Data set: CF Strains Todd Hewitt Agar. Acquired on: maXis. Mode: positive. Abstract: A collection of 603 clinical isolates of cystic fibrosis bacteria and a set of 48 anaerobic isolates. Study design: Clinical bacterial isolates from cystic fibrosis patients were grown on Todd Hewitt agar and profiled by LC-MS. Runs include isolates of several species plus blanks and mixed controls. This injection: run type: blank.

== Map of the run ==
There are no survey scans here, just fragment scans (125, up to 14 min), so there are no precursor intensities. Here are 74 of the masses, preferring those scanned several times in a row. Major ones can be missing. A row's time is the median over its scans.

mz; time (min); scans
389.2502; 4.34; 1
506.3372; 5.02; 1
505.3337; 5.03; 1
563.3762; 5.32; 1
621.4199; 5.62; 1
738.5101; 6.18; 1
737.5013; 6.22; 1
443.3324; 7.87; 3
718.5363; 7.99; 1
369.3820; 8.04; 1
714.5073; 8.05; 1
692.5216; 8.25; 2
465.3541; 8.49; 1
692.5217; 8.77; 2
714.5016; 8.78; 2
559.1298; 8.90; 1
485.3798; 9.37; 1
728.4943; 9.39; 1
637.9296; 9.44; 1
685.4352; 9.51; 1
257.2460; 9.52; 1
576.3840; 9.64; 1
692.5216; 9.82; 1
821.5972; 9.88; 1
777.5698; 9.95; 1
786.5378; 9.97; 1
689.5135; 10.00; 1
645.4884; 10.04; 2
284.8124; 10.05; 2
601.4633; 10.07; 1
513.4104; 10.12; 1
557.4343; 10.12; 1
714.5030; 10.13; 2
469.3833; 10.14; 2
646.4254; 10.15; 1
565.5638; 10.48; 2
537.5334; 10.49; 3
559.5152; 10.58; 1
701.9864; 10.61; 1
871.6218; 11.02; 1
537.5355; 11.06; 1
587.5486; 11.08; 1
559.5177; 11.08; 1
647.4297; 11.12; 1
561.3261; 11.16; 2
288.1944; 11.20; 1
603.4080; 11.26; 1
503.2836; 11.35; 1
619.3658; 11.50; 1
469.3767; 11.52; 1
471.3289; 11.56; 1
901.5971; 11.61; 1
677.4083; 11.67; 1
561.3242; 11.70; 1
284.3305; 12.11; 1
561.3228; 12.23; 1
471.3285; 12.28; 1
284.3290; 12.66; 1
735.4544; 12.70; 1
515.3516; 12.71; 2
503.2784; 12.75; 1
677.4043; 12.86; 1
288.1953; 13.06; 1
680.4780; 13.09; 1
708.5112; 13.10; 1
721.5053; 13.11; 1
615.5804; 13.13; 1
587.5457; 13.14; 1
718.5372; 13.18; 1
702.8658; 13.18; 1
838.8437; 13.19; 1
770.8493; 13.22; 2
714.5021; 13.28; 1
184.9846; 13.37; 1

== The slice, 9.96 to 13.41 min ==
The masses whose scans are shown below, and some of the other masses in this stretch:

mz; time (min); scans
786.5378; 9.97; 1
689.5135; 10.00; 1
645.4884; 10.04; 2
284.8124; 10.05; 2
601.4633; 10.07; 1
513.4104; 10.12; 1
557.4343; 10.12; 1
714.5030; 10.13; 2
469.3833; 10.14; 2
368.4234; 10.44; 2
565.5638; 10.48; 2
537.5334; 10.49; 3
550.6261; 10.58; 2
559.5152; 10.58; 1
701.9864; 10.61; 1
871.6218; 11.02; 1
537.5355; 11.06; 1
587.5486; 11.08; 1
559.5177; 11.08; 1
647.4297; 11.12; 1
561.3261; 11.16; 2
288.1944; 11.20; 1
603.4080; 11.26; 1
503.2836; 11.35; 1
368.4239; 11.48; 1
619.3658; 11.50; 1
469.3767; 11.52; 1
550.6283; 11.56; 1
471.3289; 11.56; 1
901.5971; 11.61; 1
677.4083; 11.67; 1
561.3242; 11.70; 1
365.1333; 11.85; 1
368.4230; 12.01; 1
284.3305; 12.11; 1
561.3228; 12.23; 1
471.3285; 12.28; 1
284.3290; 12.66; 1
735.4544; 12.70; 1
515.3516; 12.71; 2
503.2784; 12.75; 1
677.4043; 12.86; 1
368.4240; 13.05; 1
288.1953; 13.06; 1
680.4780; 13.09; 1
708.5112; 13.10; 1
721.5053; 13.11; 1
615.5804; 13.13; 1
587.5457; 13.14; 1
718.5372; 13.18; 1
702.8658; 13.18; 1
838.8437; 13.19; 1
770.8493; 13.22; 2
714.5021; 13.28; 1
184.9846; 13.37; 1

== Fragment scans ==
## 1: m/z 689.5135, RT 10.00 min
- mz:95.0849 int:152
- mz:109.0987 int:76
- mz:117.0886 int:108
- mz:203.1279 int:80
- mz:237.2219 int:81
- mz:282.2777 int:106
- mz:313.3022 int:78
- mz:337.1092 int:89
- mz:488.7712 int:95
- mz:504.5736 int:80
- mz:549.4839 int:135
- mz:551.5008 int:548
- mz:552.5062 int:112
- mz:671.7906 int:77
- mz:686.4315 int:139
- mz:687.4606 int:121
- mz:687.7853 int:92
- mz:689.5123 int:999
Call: Ion formula probably C38H74O8P+. A better scan would help confirm this.

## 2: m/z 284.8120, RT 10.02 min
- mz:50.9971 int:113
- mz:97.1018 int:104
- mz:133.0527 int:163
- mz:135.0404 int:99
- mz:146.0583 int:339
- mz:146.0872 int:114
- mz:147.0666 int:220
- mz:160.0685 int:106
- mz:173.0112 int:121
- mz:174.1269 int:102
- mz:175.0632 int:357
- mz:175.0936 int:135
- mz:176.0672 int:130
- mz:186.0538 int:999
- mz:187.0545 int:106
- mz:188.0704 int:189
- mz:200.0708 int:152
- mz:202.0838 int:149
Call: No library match. No formula scored well.

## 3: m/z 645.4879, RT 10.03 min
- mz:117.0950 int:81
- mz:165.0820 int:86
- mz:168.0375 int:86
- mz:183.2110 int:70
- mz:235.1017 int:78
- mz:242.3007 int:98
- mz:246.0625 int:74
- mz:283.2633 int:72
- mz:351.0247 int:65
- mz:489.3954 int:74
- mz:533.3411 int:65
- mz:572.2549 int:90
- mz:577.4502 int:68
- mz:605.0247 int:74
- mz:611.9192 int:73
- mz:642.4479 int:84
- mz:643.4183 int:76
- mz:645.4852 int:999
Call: Ion formula probably C34H70NaO9+. Another ion of the same compound would help confirm this.

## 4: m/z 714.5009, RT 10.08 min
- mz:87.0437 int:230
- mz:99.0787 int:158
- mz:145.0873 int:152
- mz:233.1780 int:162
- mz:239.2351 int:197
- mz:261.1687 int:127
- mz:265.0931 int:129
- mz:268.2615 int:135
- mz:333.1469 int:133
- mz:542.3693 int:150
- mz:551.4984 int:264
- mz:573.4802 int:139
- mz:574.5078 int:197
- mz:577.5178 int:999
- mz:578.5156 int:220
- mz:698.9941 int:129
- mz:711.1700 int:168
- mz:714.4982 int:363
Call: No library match. No formula scored well. Losses from the precursor: C2H8NO4P to 573.4802. Low-mass fragments fit 87.0437 C4H7O2+.

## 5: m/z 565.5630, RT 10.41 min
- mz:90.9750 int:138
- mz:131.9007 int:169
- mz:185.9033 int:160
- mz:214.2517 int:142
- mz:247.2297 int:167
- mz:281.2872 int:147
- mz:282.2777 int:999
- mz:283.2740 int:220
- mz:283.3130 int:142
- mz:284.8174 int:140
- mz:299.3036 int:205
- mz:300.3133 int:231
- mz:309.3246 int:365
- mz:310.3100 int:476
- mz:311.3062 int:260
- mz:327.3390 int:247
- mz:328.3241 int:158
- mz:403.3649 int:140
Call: Ion formula C36H73N2O2+; adduct and structure open. A better scan would help confirm this.

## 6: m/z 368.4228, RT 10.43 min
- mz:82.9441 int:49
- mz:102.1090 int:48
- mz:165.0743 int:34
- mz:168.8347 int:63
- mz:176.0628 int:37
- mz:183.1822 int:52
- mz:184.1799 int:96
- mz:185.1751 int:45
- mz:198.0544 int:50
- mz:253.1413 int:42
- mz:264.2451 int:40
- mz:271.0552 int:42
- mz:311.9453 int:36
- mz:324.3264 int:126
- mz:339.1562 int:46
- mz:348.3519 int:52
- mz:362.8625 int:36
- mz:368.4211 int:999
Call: Ion formula probably C25H54N+. A better scan would help confirm this.

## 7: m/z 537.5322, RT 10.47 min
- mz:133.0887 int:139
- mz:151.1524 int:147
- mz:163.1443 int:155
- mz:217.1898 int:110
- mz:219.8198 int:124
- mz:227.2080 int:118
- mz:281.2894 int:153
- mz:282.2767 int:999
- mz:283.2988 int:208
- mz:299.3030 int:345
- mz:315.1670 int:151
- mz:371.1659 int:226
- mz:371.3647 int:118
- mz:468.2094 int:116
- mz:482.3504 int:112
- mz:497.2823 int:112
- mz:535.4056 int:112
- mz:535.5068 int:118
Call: Ion formula probably C34H69N2O2+.

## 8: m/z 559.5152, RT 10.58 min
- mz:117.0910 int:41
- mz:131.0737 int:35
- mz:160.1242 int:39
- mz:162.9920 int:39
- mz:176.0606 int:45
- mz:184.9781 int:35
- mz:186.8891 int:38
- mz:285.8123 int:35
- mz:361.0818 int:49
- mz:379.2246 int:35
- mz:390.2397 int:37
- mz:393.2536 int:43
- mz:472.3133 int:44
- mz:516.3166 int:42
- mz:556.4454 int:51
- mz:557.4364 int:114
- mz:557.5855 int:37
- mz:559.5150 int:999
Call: Ion formula probably C34H68N2NaO2+. Another ion of the same compound would help confirm this.

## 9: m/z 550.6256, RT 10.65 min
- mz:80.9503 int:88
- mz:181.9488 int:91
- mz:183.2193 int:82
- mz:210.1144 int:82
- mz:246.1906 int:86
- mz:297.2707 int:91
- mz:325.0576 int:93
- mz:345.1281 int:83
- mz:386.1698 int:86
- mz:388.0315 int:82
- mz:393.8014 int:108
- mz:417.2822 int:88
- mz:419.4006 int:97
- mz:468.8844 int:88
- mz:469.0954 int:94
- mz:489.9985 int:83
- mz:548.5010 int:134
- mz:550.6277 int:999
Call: Ion formula probably C38H80N+. A better scan would help confirm this.

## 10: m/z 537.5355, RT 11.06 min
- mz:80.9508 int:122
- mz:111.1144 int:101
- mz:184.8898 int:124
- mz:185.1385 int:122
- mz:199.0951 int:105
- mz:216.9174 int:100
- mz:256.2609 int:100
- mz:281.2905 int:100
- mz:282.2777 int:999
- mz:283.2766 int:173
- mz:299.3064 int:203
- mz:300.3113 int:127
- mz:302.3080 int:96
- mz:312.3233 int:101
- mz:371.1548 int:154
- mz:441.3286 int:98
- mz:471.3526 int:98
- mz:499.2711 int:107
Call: Ion formula probably C34H69N2O2+.
Possible structures for C34H68N2O2 [M+H]+ (probability):
N-[2-(hexadecanoylamino)ethyl]hexadecanamide, CCCCCCCCCCCCCCCC(=O)NCCNC(=O)CCCCCCCCCCCCCCC: 0.38
2-hexyl-N-[2-(2-hexyldecanoylamino)ethyl]decanamide, CCCCCCCCC(CCCCCC)C(=O)NCCNC(=O)C(CCCCCC)CCCCCCCC: 0.03
not listed: 0.59
Peak assignments:
256.2609 C16H34NO+
282.2777 C18H36NO+
299.3064 C18H39N2O+
312.3233 C20H42NO+

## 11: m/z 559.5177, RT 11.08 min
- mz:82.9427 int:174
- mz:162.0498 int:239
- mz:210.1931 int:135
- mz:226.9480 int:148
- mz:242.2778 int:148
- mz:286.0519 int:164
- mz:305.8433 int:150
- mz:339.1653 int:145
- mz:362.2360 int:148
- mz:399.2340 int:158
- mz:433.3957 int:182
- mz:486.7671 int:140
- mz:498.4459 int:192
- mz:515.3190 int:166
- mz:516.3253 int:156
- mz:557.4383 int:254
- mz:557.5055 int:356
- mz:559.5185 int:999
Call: Ion formula probably C34H68N2NaO2+. Another ion of the same compound would help confirm this. Much of the strong signal is not assigned to this ion.

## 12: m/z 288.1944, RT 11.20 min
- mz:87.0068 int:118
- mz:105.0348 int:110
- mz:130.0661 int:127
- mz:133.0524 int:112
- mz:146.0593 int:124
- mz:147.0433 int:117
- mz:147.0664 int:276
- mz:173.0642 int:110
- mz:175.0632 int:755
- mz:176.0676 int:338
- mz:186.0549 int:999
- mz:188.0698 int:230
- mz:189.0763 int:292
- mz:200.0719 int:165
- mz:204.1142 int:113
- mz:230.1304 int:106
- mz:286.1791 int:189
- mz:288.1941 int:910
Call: Ion formula probably C18H26NO2+.

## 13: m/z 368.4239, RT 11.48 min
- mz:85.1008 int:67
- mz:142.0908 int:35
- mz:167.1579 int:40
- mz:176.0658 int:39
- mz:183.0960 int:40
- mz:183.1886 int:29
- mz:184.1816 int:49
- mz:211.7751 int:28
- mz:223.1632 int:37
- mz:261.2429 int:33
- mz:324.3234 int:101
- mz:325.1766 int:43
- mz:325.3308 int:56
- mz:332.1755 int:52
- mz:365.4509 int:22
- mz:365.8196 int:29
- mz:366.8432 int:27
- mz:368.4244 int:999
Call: Ion formula probably C25H54N+. A better scan would help confirm this.

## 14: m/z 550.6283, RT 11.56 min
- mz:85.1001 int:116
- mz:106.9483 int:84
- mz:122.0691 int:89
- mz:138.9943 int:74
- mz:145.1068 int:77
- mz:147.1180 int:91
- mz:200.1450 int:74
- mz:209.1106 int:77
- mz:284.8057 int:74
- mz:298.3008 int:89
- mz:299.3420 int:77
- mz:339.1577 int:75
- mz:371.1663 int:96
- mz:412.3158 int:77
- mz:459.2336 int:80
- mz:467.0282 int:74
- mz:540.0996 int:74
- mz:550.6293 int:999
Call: Ion formula probably C38H80N+.

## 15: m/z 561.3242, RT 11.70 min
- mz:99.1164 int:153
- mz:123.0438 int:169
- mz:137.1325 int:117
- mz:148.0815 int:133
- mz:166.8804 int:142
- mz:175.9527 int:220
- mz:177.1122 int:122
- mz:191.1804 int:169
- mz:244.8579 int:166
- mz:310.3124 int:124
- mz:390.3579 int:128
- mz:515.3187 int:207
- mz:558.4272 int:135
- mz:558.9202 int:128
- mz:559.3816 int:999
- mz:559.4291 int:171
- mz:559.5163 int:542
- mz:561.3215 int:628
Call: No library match. No formula scored well. Losses from the precursor: CH2O2 to 515.3187. Low-mass fragments fit 137.1325 C10H17+, 99.1164 C7H15+.

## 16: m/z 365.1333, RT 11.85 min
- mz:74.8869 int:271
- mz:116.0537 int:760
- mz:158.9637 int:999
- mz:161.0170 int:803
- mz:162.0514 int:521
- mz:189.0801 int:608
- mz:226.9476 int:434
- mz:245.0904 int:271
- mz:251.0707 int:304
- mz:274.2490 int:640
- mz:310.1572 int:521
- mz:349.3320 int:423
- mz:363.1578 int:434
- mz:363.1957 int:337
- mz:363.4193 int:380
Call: Ion formula probably C20H22NaO5+. A better scan would help confirm this. Much of the strong signal is not assigned to this ion.

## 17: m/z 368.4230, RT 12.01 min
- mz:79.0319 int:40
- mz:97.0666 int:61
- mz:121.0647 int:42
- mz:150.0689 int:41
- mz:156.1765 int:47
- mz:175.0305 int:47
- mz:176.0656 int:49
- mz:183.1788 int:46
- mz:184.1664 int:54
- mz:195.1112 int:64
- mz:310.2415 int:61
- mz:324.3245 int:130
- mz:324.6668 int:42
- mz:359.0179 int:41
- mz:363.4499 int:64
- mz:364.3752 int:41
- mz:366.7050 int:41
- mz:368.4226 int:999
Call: Ion formula probably C25H54N+. A better scan would help confirm this.

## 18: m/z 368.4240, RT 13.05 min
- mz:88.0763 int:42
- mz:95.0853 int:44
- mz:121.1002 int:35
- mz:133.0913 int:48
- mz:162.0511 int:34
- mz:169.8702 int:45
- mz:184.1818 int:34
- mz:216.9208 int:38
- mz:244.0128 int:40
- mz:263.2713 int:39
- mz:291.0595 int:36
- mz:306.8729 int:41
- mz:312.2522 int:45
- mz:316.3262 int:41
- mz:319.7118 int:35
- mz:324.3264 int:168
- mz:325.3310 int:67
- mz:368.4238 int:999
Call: Ion formula probably C25H54N+. A better scan would help confirm this.

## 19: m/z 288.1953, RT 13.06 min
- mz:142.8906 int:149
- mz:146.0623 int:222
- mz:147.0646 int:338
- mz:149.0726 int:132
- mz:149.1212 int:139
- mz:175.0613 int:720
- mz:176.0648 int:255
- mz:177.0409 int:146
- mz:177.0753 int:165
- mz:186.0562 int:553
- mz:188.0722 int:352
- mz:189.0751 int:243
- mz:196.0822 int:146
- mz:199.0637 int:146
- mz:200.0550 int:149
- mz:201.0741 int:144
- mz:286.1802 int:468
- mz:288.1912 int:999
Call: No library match. No formula scored well.

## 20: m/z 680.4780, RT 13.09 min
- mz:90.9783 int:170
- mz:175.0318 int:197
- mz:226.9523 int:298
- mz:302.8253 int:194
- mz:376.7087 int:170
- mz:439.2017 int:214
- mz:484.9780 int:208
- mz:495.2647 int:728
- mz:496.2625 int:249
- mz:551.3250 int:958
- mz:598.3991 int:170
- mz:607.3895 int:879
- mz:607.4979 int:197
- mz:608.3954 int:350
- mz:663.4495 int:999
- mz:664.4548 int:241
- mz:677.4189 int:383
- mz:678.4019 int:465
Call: Ion formula probably C42H67NO4P+.

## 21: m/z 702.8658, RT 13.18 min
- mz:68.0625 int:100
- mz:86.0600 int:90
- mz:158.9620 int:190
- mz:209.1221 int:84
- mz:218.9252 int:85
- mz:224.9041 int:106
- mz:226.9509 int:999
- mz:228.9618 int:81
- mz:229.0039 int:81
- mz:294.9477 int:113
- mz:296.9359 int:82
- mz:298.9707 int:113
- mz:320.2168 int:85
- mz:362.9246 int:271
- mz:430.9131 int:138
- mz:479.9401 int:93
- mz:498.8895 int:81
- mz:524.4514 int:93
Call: Reads as salt cluster ion. A better scan would help confirm this.

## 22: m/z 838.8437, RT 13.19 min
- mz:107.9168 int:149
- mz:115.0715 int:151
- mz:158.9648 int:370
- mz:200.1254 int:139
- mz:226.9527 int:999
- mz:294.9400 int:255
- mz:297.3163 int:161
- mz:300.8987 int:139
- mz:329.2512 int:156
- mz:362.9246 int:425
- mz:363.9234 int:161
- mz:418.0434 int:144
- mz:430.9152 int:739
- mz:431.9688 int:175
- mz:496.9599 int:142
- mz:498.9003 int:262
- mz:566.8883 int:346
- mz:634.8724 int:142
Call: Reads as salt cluster ion. A better scan would help confirm this.

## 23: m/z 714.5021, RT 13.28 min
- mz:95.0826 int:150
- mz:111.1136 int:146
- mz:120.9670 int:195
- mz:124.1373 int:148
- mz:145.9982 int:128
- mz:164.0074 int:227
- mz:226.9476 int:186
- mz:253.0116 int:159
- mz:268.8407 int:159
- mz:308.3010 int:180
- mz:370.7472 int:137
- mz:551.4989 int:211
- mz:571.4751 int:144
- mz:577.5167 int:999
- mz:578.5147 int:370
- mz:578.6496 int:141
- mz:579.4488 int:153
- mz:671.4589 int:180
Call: Ion C37H74NNaO8P+, likely [M+Na]+ of C37H74NO8P; structure open. A better scan would help confirm this.
Peak assignments:
120.9670 C2H2O4P+
145.9982 C2H6NNaO3P+
164.0074 C2H8NNaO4P+
577.5167 C35H70NaO4+
671.4589 C35H69NaO8P+ (loss of C2H5N)

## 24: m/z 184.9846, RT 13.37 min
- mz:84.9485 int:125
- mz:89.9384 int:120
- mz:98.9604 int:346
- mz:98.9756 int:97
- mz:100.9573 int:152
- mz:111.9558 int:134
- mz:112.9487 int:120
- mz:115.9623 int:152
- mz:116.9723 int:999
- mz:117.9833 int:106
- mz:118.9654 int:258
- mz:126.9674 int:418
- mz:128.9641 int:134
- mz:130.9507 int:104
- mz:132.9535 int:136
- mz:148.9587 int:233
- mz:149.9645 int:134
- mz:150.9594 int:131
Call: Reads as inorganic or metal-containing ion.

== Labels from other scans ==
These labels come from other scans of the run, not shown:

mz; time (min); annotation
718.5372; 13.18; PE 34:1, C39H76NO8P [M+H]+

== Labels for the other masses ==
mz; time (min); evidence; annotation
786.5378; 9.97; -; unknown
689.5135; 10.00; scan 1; tentatively C38H74O8P+, in a PEG-type series, so probably a contaminant
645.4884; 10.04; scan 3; tentatively C34H70NaO9+, in a PEG-type series, so probably a contaminant
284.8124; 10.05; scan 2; unknown
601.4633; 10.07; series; likely an ethoxylated polymer, in a series 44.026 Da apart in neutral mass
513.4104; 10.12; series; likely an ethoxylated polymer, in a series 44.026 Da apart in neutral mass
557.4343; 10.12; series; likely an ethoxylated polymer, in a series 44.026 Da apart in neutral mass
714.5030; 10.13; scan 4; unknown
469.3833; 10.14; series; likely an ethoxylated polymer, in a series 44.026 Da apart in neutral mass
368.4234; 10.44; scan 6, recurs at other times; tentatively C25H54N+ (perhaps background, or a peak's tail)
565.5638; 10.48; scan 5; probably C36H73N2O2+
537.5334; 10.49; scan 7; tentatively C34H69N2O2+
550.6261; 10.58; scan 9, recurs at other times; tentatively C38H80N+ (perhaps background, or a peak's tail)
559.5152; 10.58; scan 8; tentatively C34H68N2NaO2+
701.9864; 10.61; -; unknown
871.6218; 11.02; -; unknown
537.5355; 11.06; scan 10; tentatively C34H69N2O2+
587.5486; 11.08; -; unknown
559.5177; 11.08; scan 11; tentatively C34H68N2NaO2+ (the spectrum may be mixed)
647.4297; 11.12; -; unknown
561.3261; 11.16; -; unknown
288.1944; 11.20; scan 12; tentatively C18H26NO2+
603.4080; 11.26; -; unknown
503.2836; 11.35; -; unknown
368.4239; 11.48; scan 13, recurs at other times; tentatively C25H54N+ (perhaps background, or a peak's tail)
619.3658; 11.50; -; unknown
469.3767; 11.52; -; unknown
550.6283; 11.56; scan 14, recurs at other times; tentatively C38H80N+ (perhaps background, or a peak's tail)
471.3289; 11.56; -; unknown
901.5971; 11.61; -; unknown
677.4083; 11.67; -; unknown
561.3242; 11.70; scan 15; unknown
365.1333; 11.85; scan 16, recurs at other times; tentatively C20H22NaO5+ (the spectrum may be mixed) (perhaps background, or a peak's tail)
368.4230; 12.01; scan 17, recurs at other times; tentatively C25H54N+ (perhaps background, or a peak's tail)
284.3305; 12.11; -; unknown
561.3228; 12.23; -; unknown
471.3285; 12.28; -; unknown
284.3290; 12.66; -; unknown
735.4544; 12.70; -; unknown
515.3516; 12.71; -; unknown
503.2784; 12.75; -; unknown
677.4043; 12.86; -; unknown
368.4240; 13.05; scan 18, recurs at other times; tentatively C25H54N+ (perhaps background, or a peak's tail)
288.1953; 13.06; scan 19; unknown
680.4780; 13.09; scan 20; tentatively C42H67NO4P+
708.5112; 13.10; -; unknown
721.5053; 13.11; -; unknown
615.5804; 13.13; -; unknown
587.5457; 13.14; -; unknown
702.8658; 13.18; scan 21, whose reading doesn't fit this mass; unknown
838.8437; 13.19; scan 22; probably a salt cluster ion
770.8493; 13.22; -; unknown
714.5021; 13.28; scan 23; probably C37H74NO8P [M+Na]+
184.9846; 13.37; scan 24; probably an inorganic or metal-containing ion